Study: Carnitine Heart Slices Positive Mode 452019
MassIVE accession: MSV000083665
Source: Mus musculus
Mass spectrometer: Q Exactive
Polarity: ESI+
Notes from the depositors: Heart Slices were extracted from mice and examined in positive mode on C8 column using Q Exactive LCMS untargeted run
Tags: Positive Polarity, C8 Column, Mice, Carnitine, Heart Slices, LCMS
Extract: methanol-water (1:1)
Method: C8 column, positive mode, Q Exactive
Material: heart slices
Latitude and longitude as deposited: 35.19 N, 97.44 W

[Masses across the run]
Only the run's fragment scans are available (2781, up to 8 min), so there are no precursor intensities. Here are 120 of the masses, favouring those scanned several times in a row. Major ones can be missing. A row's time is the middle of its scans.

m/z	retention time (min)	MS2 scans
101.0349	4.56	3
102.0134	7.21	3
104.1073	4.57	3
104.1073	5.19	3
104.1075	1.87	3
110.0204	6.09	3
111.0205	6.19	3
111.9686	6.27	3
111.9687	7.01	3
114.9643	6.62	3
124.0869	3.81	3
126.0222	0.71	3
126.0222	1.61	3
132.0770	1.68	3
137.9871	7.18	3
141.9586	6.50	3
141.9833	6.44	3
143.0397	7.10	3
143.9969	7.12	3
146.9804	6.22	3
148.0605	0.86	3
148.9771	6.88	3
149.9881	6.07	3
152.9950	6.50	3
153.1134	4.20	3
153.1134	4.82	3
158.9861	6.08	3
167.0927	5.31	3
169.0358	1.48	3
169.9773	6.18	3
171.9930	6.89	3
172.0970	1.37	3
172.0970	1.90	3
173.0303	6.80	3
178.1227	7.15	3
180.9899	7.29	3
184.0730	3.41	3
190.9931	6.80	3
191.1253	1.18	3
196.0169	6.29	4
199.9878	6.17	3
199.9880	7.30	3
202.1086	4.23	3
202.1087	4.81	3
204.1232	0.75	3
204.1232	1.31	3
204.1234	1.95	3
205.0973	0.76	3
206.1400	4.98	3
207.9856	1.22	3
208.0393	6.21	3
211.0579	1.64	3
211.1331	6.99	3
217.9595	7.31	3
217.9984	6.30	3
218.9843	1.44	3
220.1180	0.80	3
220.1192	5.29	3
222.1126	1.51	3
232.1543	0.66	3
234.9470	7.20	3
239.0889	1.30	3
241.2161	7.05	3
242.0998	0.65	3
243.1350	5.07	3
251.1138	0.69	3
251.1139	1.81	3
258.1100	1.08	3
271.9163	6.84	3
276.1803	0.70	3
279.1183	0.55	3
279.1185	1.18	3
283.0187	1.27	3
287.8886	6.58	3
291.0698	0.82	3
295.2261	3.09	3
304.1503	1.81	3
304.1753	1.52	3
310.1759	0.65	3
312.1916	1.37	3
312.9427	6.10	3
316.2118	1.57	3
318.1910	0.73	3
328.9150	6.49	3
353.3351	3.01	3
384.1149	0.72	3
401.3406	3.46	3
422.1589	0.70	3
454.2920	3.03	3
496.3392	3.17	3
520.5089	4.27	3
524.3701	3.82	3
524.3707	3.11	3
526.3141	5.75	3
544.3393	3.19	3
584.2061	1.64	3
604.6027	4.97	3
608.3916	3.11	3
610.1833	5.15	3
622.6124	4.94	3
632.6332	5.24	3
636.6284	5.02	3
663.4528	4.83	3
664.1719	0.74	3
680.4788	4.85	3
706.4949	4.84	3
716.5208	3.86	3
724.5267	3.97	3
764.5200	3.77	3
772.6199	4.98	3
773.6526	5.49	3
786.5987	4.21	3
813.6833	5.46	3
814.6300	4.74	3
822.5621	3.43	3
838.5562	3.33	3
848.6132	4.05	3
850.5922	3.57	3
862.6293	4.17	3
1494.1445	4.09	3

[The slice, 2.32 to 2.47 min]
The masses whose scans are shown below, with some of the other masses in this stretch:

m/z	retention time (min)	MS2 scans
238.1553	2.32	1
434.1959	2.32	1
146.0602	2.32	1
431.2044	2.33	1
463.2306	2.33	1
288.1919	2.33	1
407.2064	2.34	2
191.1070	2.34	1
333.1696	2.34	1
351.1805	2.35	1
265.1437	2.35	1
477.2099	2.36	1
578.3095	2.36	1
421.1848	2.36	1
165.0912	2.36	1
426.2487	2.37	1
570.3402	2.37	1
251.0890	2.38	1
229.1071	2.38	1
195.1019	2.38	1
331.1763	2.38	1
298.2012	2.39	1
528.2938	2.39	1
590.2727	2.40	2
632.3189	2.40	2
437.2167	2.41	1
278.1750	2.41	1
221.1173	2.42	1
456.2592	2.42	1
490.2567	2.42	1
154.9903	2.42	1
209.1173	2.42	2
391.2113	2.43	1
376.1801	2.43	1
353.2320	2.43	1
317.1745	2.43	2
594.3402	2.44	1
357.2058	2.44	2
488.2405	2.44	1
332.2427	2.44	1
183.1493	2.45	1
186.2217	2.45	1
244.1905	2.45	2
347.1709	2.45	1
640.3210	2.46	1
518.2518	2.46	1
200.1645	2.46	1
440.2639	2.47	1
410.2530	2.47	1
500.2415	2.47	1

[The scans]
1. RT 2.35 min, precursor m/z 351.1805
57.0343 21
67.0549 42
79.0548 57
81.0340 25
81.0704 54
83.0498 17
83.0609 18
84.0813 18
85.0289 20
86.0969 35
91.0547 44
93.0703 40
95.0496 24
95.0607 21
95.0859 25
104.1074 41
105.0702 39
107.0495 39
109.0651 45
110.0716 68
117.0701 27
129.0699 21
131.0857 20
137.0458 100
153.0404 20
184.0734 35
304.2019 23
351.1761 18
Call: Tentative formulas, best first: C20H23N4O2+ 0.22. Small ions: 131.0857 C10H11+, 129.0699 C10H9+, 117.0701 C9H9+, 110.0716 C5H8N3+, 109.0651 C7H9O+, 107.0495 C7H7O+, 105.0702 C8H9+, 104.1074 C5H14NO+, 95.0859 C7H11+, 95.0607 C5H7N2+, 95.0496 C6H7O+, 93.0703 C7H9+, 91.0547 C7H7+, 86.0969 C5H12N+, 85.0289 C4H5O2+, 84.0813 C5H10N+, 83.0609 C4H7N2+, 83.0498 C5H7O+, 81.0704 C6H9+, 81.0340 C5H5O+, 79.0548 C6H7+, 67.0549 C5H7+, 57.0343 C3H5O+. Commonly read as 110.0716 (histidine immonium), 104.1074 (choline), 91.0547 (benzyl or tropylium), though other structures fit.

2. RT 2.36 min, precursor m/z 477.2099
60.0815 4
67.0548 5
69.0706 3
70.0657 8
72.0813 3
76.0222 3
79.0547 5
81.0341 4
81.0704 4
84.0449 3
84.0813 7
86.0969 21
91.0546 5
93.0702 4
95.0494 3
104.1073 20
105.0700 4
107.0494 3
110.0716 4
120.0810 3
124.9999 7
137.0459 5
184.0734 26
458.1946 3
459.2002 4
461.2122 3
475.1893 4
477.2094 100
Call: Losses from the precursor: H2O to 459.2002. Small ions: 120.0810 C8H10N+, 110.0716 C5H8N3+, 107.0494 C7H7O+, 105.0700 C8H9+, 104.1073 C5H14NO+, 95.0494 C6H7O+, 93.0702 C7H9+, 91.0546 C7H7+, 86.0969 C5H12N+, 84.0813 C5H10N+, 84.0449 C4H6NO+, 81.0704 C6H9+, 81.0341 C5H5O+, 79.0547 C6H7+, 72.0813 C4H10N+, 70.0657 C4H8N+, 69.0706 C5H9+, 67.0548 C5H7+, 60.0815 C3H10N+. Commonly read as 110.0716 (histidine immonium), 104.1073 (choline), 91.0546 (benzyl or tropylium), though other structures fit.

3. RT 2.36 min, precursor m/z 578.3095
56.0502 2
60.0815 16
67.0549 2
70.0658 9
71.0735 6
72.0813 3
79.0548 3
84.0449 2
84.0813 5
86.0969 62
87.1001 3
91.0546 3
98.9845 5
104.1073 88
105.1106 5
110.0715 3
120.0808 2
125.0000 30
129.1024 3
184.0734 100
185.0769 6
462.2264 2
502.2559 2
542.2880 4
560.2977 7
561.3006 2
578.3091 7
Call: Tentative formulas, best first: C27H49NO10P+ 0.84. Top candidate: [M+H]+ of C27H48NO10P. Under C27H49NO10P+: assigned product ions: 560.2977 C27H47NO9P+, 542.2880 C27H45NO8P+, 125.0000 C2H6O4P+, 104.1073 C5H14NO+, 98.9845 H4O4P+, 86.0969 C5H12N+, 84.0813 C5H10N+, 70.0658 C4H8N+, 60.0815 C3H10N+.

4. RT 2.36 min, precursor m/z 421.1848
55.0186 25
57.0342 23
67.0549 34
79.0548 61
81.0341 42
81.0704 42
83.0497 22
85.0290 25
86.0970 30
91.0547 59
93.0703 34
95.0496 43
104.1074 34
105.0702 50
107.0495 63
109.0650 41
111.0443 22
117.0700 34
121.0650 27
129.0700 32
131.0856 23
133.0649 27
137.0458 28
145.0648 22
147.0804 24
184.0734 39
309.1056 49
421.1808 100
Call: Small ions: 131.0856 C10H11+, 129.0700 C10H9+, 117.0700 C9H9+, 109.0650 C7H9O+, 107.0495 C7H7O+, 105.0702 C8H9+, 104.1074 C5H14NO+, 95.0496 C6H7O+, 93.0703 C7H9+, 91.0547 C7H7+, 86.0970 C5H12N+, 85.0290 C4H5O2+, 83.0497 C5H7O+, 81.0704 C6H9+, 81.0341 C5H5O+, 79.0548 C6H7+, 67.0549 C5H7+, 57.0342 C3H5O+, 55.0186 C3H3O+. Commonly read as 104.1074 (choline), 91.0547 (benzyl or tropylium), though other structures fit.

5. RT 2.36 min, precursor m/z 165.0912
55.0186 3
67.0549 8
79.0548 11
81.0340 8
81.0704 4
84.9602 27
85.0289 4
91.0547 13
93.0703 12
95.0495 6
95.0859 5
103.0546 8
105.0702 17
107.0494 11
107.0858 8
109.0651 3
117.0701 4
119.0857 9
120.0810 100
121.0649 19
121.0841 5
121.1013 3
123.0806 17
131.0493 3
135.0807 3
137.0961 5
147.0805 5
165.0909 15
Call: Losses from the precursor: C2H2O to 123.0806, C2H4O2 to 105.0702. Small ions: 120.0810 C8H10N+, 119.0857 C9H11+, 107.0858 C8H11+, 107.0494 C7H7O+, 105.0702 C8H9+, 103.0546 C8H7+, 95.0495 C6H7O+, 93.0703 C7H9+, 91.0547 C7H7+, 81.0340 C5H5O+, 79.0548 C6H7+, 67.0549 C5H7+. Commonly read as 120.0810 (phenylalanine immonium), though other structures fit.

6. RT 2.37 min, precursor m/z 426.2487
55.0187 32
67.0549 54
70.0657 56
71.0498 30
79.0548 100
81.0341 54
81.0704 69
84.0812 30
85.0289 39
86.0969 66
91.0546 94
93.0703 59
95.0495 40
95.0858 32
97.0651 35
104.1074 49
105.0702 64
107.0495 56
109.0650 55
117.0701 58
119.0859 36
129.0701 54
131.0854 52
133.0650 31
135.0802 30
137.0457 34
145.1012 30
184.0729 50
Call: Tentative formulas, best first: C22H36NO7+ 0.77. Under C22H36NO7+: fragments: 145.1012 C11H13+, 137.0457 C4H9O5+, 135.0802 C9H11O+, 133.0650 C9H9O+, 131.0854 C10H11+, 129.0701 C10H9+, 119.0859 C9H11+, 117.0701 C9H9+, 109.0650 C7H9O+, 107.0495 C7H7O+, 105.0702 C8H9+, 97.0651 C6H9O+, 95.0858 C7H11+, 95.0495 C6H7O+, 93.0703 C7H9+, 91.0546 C7H7+, 85.0289 C4H5O2+, 81.0704 C6H9+, 81.0341 C5H5O+, 79.0548 C6H7+, 71.0498 C4H7O+, 67.0549 C5H7+, 55.0187 C3H3O+.

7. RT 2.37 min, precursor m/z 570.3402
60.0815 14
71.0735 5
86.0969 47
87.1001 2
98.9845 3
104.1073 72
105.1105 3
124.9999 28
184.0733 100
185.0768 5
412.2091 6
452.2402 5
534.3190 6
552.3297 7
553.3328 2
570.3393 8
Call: Tentatively the lipid LPC 18:1;O3 (C26H52NO10P, [M+H]+). A better scan would help confirm this.
Fragment ions: 60.0815: C3H10N+ | 86.0969: C5H12N+ | 104.1073: C5H14NO+ | 124.9999: C2H6O4P+ | 412.2091: C17H35NO8P+ | 452.2402: C20H39NO8P+ | 534.3190: C26H49NO8P+ (loss of 2 H2O) | 552.3297: C26H51NO9P+ (loss of H2O) | 570.3393: precursor

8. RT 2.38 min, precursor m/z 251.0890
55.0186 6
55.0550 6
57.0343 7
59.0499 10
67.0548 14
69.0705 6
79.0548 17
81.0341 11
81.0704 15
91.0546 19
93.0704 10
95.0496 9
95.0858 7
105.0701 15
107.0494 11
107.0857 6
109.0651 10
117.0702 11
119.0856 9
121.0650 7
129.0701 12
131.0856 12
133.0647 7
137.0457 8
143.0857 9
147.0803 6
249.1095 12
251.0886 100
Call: Likely formula C11H16O5 ([M+Na]+, ion C11H16NaO5+). This ion alone may not settle the call.
Fragment ions: 55.0186: C3H3O+ | 55.0550: C4H7+ | 57.0343: C3H5O+ | 59.0499: C3H7O+ | 67.0548: C5H7+ | 69.0705: C5H9+ | 79.0548: C6H7+ | 81.0341: C5H5O+ | 81.0704: C6H9+ | 91.0546: C7H7+ | 93.0704: C7H9+ | 95.0496: C6H7O+ | 95.0858: C7H11+ | 105.0701: C8H9+ | 107.0494: C7H7O+ | 107.0857: C8H11+ | 109.0651: C7H9O+ | 117.0702: C9H9+ | 119.0856: C9H11+ | 121.0650: C8H9O+ | 129.0701: C10H9+ | 131.0856: C10H11+ | 133.0647: C9H9O+ | 137.0457: C4H9O5+ | 147.0803: C10H11O+ | 251.0886: precursor

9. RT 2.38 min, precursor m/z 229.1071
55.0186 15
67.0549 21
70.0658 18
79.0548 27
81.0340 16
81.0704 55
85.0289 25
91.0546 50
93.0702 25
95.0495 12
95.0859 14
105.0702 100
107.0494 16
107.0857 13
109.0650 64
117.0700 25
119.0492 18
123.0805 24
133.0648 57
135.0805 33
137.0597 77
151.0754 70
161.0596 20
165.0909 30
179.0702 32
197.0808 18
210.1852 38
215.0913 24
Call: Comes out with scan 8, and the two masses fit one molecule, C11H16O5, as [M+Na]+ there and [M+H]+ here. Without that clue: Losses from the precursor: CH4O to 197.0808, CH2O2 + H2O to 165.0909, C6H10O5 to 67.0549. Small ions: 109.0650 C7H9O+, 107.0857 C8H11+, 107.0494 C7H7O+, 105.0702 C8H9+, 95.0859 C7H11+, 95.0495 C6H7O+, 93.0702 C7H9+, 91.0546 C7H7+, 85.0289 C4H5O2+, 81.0704 C6H9+, 81.0340 C5H5O+, 79.0548 C6H7+, 70.0658 C4H8N+, 67.0549 C5H7+, 55.0186 C3H3O+. Commonly read as 91.0546 (benzyl or tropylium), 70.0658 (proline immonium), though other structures fit.

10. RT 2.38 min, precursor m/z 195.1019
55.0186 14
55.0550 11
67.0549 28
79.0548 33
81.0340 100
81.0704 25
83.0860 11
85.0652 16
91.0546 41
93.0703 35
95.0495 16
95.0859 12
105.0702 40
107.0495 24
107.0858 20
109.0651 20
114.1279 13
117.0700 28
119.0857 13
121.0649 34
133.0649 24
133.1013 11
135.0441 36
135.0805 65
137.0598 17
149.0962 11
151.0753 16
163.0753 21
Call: Composition C11H15O3+; not identified further.
Fragment ions: 55.0186: C3H3O+ | 55.0550: C4H7+ | 67.0549: C5H7+ | 79.0548: C6H7+ | 81.0340: C5H5O+ | 81.0704: C6H9+ | 83.0860: C6H11+ | 85.0652: C5H9O+ | 91.0546: C7H7+ | 93.0703: C7H9+ | 95.0495: C6H7O+ | 95.0859: C7H11+ | 105.0702: C8H9+ (loss of C3H6O3) | 107.0495: C7H7O+ (loss of C4H8O2) | 107.0858: C8H11+ (loss of C3H4O3) | 109.0651: C7H9O+ (loss of C4H6O2) | 117.0700: C9H9+ (loss of C2H6O3) | 119.0857: C9H11+ (loss of C2H4O3) | 121.0649: C8H9O+ (loss of C3H6O2) | 133.0649: C9H9O+ (loss of C2H6O2) | 133.1013: C10H13+ (loss of CH2O3) | 135.0441: C8H7O2+ (loss of C3H8O) | 135.0805: C9H11O+ (loss of C2H4O2) | 137.0598: C8H9O2+ (loss of C3H6O) | 149.0962: C10H13O+ (loss of CH2O2) | 151.0753: C9H11O2+ (loss of C2H4O) | 163.0753: C10H11O2+ (loss of CH4O)

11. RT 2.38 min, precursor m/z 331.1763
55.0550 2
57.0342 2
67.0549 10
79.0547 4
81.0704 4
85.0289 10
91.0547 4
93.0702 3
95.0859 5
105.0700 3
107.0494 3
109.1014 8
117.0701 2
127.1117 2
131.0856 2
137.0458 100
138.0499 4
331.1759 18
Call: Tentative formulas, best first: C17H23N4O3+ 0.54. Top candidate: [M+H]+ of C17H22N4O3. Under C17H23N4O3+: fragment formulas: 137.0458 C5H5N4O+, 109.1014 C8H13+, 95.0859 C7H11+, 91.0547 C7H7+, 85.0289 C4H5O2+, 79.0547 C6H7+, 67.0549 C5H7+.

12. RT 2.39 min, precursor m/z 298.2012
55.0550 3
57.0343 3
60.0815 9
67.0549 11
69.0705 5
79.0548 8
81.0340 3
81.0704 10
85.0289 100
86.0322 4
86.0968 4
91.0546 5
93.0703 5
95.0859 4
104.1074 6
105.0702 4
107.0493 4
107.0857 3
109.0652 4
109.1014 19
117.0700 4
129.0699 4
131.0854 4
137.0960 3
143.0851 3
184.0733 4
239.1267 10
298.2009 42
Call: [M+H]+ of CAR 9:2, C16H27NO4 (rule-based lipid annotation).
Fragment ions: 60.0815: C3H10N+ | 67.0549: C5H7+ | 69.0705: C5H9+ | 79.0548: C6H7+ | 81.0704: C6H9+ | 85.0289: C4H5O2+ | 86.0968: C5H12N+ | 91.0546: C7H7+ | 93.0703: C7H9+ | 104.1074: C5H14NO+ | 109.0652: C7H9O+ | 109.1014: C8H13+ | 298.2009: precursor

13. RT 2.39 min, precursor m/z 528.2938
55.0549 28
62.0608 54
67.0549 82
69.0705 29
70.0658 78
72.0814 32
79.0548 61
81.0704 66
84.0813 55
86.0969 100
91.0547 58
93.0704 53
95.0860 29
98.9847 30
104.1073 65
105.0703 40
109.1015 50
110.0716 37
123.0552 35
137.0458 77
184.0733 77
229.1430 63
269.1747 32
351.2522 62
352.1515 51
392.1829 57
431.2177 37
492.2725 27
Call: Small ions: 110.0716 C5H8N3+, 109.1015 C8H13+, 105.0703 C8H9+, 104.1073 C5H14NO+, 95.0860 C7H11+, 93.0704 C7H9+, 91.0547 C7H7+, 86.0969 C5H12N+, 84.0813 C5H10N+, 81.0704 C6H9+, 79.0548 C6H7+, 72.0814 C4H10N+, 70.0658 C4H8N+, 69.0705 C5H9+, 67.0549 C5H7+, 62.0608 C2H8NO+, 55.0549 C4H7+. Commonly read as 110.0716 (histidine immonium), 104.1073 (choline), 91.0547 (benzyl or tropylium), though other structures fit.

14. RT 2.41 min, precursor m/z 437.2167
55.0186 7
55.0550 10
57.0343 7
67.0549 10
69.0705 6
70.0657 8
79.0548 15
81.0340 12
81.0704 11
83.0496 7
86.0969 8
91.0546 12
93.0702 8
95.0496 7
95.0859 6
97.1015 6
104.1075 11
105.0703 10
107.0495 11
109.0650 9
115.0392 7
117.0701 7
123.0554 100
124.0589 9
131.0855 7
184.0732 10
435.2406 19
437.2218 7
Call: Tentative composition C23H33O8+. This ion alone may not settle the call. Much of the strong signal is not assigned to this ion.

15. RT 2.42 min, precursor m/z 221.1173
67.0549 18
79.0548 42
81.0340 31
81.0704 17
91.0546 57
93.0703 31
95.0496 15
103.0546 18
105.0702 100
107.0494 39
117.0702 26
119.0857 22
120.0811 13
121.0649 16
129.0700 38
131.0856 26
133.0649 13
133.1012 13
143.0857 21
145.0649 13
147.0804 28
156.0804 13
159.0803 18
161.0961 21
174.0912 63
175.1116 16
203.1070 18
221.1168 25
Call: Losses from the precursor: H2O to 203.1070, CH2O2 to 175.1116, C2H4O2 to 161.0961. Small ions: 143.0857 C11H11+, 133.1012 C10H13+, 131.0856 C10H11+, 129.0700 C10H9+, 119.0857 C9H11+, 117.0702 C9H9+, 107.0494 C7H7O+, 105.0702 C8H9+, 103.0546 C8H7+, 95.0496 C6H7O+, 93.0703 C7H9+, 91.0546 C7H7+, 81.0704 C6H9+, 81.0340 C5H5O+, 79.0548 C6H7+, 67.0549 C5H7+. Commonly read as 91.0546 (benzyl or tropylium), though other structures fit.

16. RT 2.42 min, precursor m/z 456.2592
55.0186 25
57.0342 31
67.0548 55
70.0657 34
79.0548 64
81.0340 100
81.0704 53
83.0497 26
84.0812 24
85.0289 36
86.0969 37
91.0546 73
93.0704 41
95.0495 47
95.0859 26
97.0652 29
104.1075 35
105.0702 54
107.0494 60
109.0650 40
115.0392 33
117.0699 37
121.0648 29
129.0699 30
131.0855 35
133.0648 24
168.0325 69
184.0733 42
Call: Small ions: 131.0855 C10H11+, 129.0699 C10H9+, 117.0699 C9H9+, 115.0392 C5H7O3+, 107.0494 C7H7O+, 105.0702 C8H9+, 104.1075 C5H14NO+, 97.0652 C6H9O+, 95.0859 C7H11+, 95.0495 C6H7O+, 93.0704 C7H9+, 91.0546 C7H7+, 86.0969 C5H12N+, 85.0289 C4H5O2+, 84.0812 C5H10N+, 83.0497 C5H7O+, 81.0704 C6H9+, 81.0340 C5H5O+, 79.0548 C6H7+, 70.0657 C4H8N+, 67.0548 C5H7+, 57.0342 C3H5O+, 55.0186 C3H3O+. Commonly read as 104.1075 (choline), 91.0546 (benzyl or tropylium), 84.0812 (lysine or pipecolate immonium), though other structures fit.

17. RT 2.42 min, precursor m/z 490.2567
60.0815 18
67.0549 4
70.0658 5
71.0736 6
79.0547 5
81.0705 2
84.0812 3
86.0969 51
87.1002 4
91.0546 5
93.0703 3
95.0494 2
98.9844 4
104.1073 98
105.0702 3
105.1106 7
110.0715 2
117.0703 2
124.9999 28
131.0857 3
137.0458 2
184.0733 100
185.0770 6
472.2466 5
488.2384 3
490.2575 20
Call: Small ions: 104.1073 C5H14NO+, 91.0546 C7H7+, 86.0969 C5H12N+, 60.0815 C3H10N+. Commonly read as 104.1073 (choline), though other structures fit.

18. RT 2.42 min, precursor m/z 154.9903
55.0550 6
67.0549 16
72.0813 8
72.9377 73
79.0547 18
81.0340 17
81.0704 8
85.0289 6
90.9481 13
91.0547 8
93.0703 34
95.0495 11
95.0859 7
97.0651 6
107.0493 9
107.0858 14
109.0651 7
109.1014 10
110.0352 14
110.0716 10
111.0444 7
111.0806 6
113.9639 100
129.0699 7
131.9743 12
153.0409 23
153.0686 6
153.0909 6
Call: Probably not a sample metabolite as such: iron adduct ion, FeC4H7N2O+.

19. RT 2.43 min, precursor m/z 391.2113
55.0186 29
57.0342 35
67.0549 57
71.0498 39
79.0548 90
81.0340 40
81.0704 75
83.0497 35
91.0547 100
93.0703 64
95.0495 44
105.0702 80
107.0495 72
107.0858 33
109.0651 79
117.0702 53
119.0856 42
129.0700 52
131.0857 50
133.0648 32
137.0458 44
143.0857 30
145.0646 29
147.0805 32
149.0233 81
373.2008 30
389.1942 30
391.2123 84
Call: Level 3: related to the [M+H]+ ion of 2(3H)-Furanone, 5-[4-[1-(acetyloxy)-4-oxo-5-[(2Z)-2-penten-1-yl]-2-cyclopenten-1-yl]butyl]dihydro-, CCC=CCC1C(=O)C=CC1(CCCCC1CCC(=O)O1)OC(C)=O, with +C2H2O (+42.0106 Da). 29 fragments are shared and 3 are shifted. Ion C22H31O6+, neutral C22H30O6. Treat the relationship as a lead only.
Fragment ions: 55.0186: C3H3O+ | 67.0549: C5H7+ | 71.0498: C4H7O+ | 79.0548: C6H7+ | 81.0704: C6H9+ | 83.0497: C5H7O+ | 91.0547: C7H7+ | 93.0703: C7H9+ | 95.0495: C6H7O+ | 105.0702: C8H9+ | 107.0495: C7H7O+ | 107.0858: C8H11+ | 109.0651: C7H9O+ | 117.0702: C9H9+ | 119.0856: C9H11+ | 129.0700: C10H9+ | 131.0857: C10H11+ | 133.0648: C9H9O+ | 143.0857: C11H11+ | 145.0646: C10H9O+ | 147.0805: C10H11O+ | 391.2123: precursor

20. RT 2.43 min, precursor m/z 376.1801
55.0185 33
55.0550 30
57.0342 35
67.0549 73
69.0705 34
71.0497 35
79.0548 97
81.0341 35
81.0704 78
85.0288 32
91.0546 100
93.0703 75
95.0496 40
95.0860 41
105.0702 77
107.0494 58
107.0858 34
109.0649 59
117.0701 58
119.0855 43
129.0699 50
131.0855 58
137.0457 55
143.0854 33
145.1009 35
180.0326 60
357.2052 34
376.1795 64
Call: Formula only (level 4): C17H29NO6S, [M+H]+.
Fragment ions: 55.0185: C3H3O+ | 55.0550: C4H7+ | 57.0342: C3H5O+ | 67.0549: C5H7+ | 69.0705: C5H9+ | 71.0497: C4H7O+ | 79.0548: C6H7+ | 81.0341: C5H5O+ | 81.0704: C6H9+ | 85.0288: C4H5O2+ | 91.0546: C7H7+ | 93.0703: C7H9+ | 95.0496: C6H7O+ | 95.0860: C7H11+ | 105.0702: C8H9+ | 107.0494: C7H7O+ | 107.0858: C8H11+ | 109.0649: C7H9O+ | 117.0701: C9H9+ | 119.0855: C9H11+ | 129.0699: C10H9+ | 131.0855: C10H11+ | 137.0457: C4H9O5+ | 143.0854: C11H11+ | 145.1009: C11H13+ | 180.0326: C5H10NO4S+ | 376.1795: precursor

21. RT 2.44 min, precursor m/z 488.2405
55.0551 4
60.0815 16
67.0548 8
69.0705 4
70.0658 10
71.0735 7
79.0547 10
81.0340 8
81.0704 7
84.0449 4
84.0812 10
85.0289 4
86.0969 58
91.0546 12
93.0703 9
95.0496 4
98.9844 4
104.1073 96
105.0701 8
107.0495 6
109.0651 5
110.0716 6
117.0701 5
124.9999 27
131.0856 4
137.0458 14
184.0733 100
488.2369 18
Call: Tentative formulas, best first: C23H39NO8P+ 0.86; C28H35NNaO5+ 0.12. Top candidate: [M+H]+ of C23H38NO8P. Under C23H39NO8P+: assigned ions: 137.0458 C4H9O5+, 124.9999 C2H6O4P+, 117.0701 C9H9+, 109.0651 C7H9O+, 107.0495 C7H7O+, 105.0701 C8H9+, 104.1073 C5H14NO+, 98.9844 H4O4P+, 95.0496 C6H7O+, 93.0703 C7H9+, 91.0546 C7H7+, 86.0969 C5H12N+, 85.0289 C4H5O2+, 84.0812 C5H10N+, 81.0704 C6H9+, 81.0340 C5H5O+, 79.0547 C6H7+, 70.0658 C4H8N+, 69.0705 C5H9+, 67.0548 C5H7+, 60.0815 C3H10N+, 55.0551 C4H7+.

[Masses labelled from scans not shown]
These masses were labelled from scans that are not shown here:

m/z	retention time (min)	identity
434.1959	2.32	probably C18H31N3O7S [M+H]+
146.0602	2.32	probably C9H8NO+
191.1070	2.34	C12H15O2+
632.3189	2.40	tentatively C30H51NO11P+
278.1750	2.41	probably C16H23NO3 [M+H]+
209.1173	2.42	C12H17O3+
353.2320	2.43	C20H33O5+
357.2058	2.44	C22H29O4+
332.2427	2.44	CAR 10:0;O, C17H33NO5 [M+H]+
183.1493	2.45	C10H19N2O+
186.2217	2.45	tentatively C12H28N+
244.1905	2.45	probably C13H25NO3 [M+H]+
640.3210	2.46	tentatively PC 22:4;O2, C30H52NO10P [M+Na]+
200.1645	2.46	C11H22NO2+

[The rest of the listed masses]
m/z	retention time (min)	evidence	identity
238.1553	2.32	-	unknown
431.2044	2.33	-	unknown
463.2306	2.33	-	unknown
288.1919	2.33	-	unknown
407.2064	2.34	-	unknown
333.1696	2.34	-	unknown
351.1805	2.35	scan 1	unknown
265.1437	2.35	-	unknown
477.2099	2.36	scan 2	unknown
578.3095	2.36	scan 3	unknown
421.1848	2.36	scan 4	unknown
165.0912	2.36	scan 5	unknown
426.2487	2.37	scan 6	unknown
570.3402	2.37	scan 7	tentatively LPC 18:1;O3, C26H52NO10P [M+H]+
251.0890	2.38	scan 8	probably C11H16O5 [M+Na]+
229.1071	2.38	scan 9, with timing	probably [M+H]+ of the molecule that gives 251.0890 (C11H16O5)
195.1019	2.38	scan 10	C11H15O3+
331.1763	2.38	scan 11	unknown
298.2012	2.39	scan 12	CAR 9:2, C16H27NO4 [M+H]+
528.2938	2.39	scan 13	unknown
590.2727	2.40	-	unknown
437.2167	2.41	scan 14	tentatively C23H33O8+ (the spectrum may be mixed)
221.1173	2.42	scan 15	unknown
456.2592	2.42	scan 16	unknown
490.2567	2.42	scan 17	unknown
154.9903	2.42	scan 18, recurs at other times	probably an iron adduct ion (perhaps background, or a peak's tail)
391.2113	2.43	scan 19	probably C22H30O6 [M+H]+
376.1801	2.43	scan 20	probably C17H29NO6S [M+H]+
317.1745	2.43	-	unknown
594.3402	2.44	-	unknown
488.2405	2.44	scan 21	unknown
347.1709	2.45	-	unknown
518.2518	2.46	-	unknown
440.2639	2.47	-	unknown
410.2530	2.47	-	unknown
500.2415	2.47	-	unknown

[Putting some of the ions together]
- At 2.38 min, 2 masses probably come from one molecule, C11H16O5: 251.0890 [M+Na]+ and 229.1071 [M+H]+.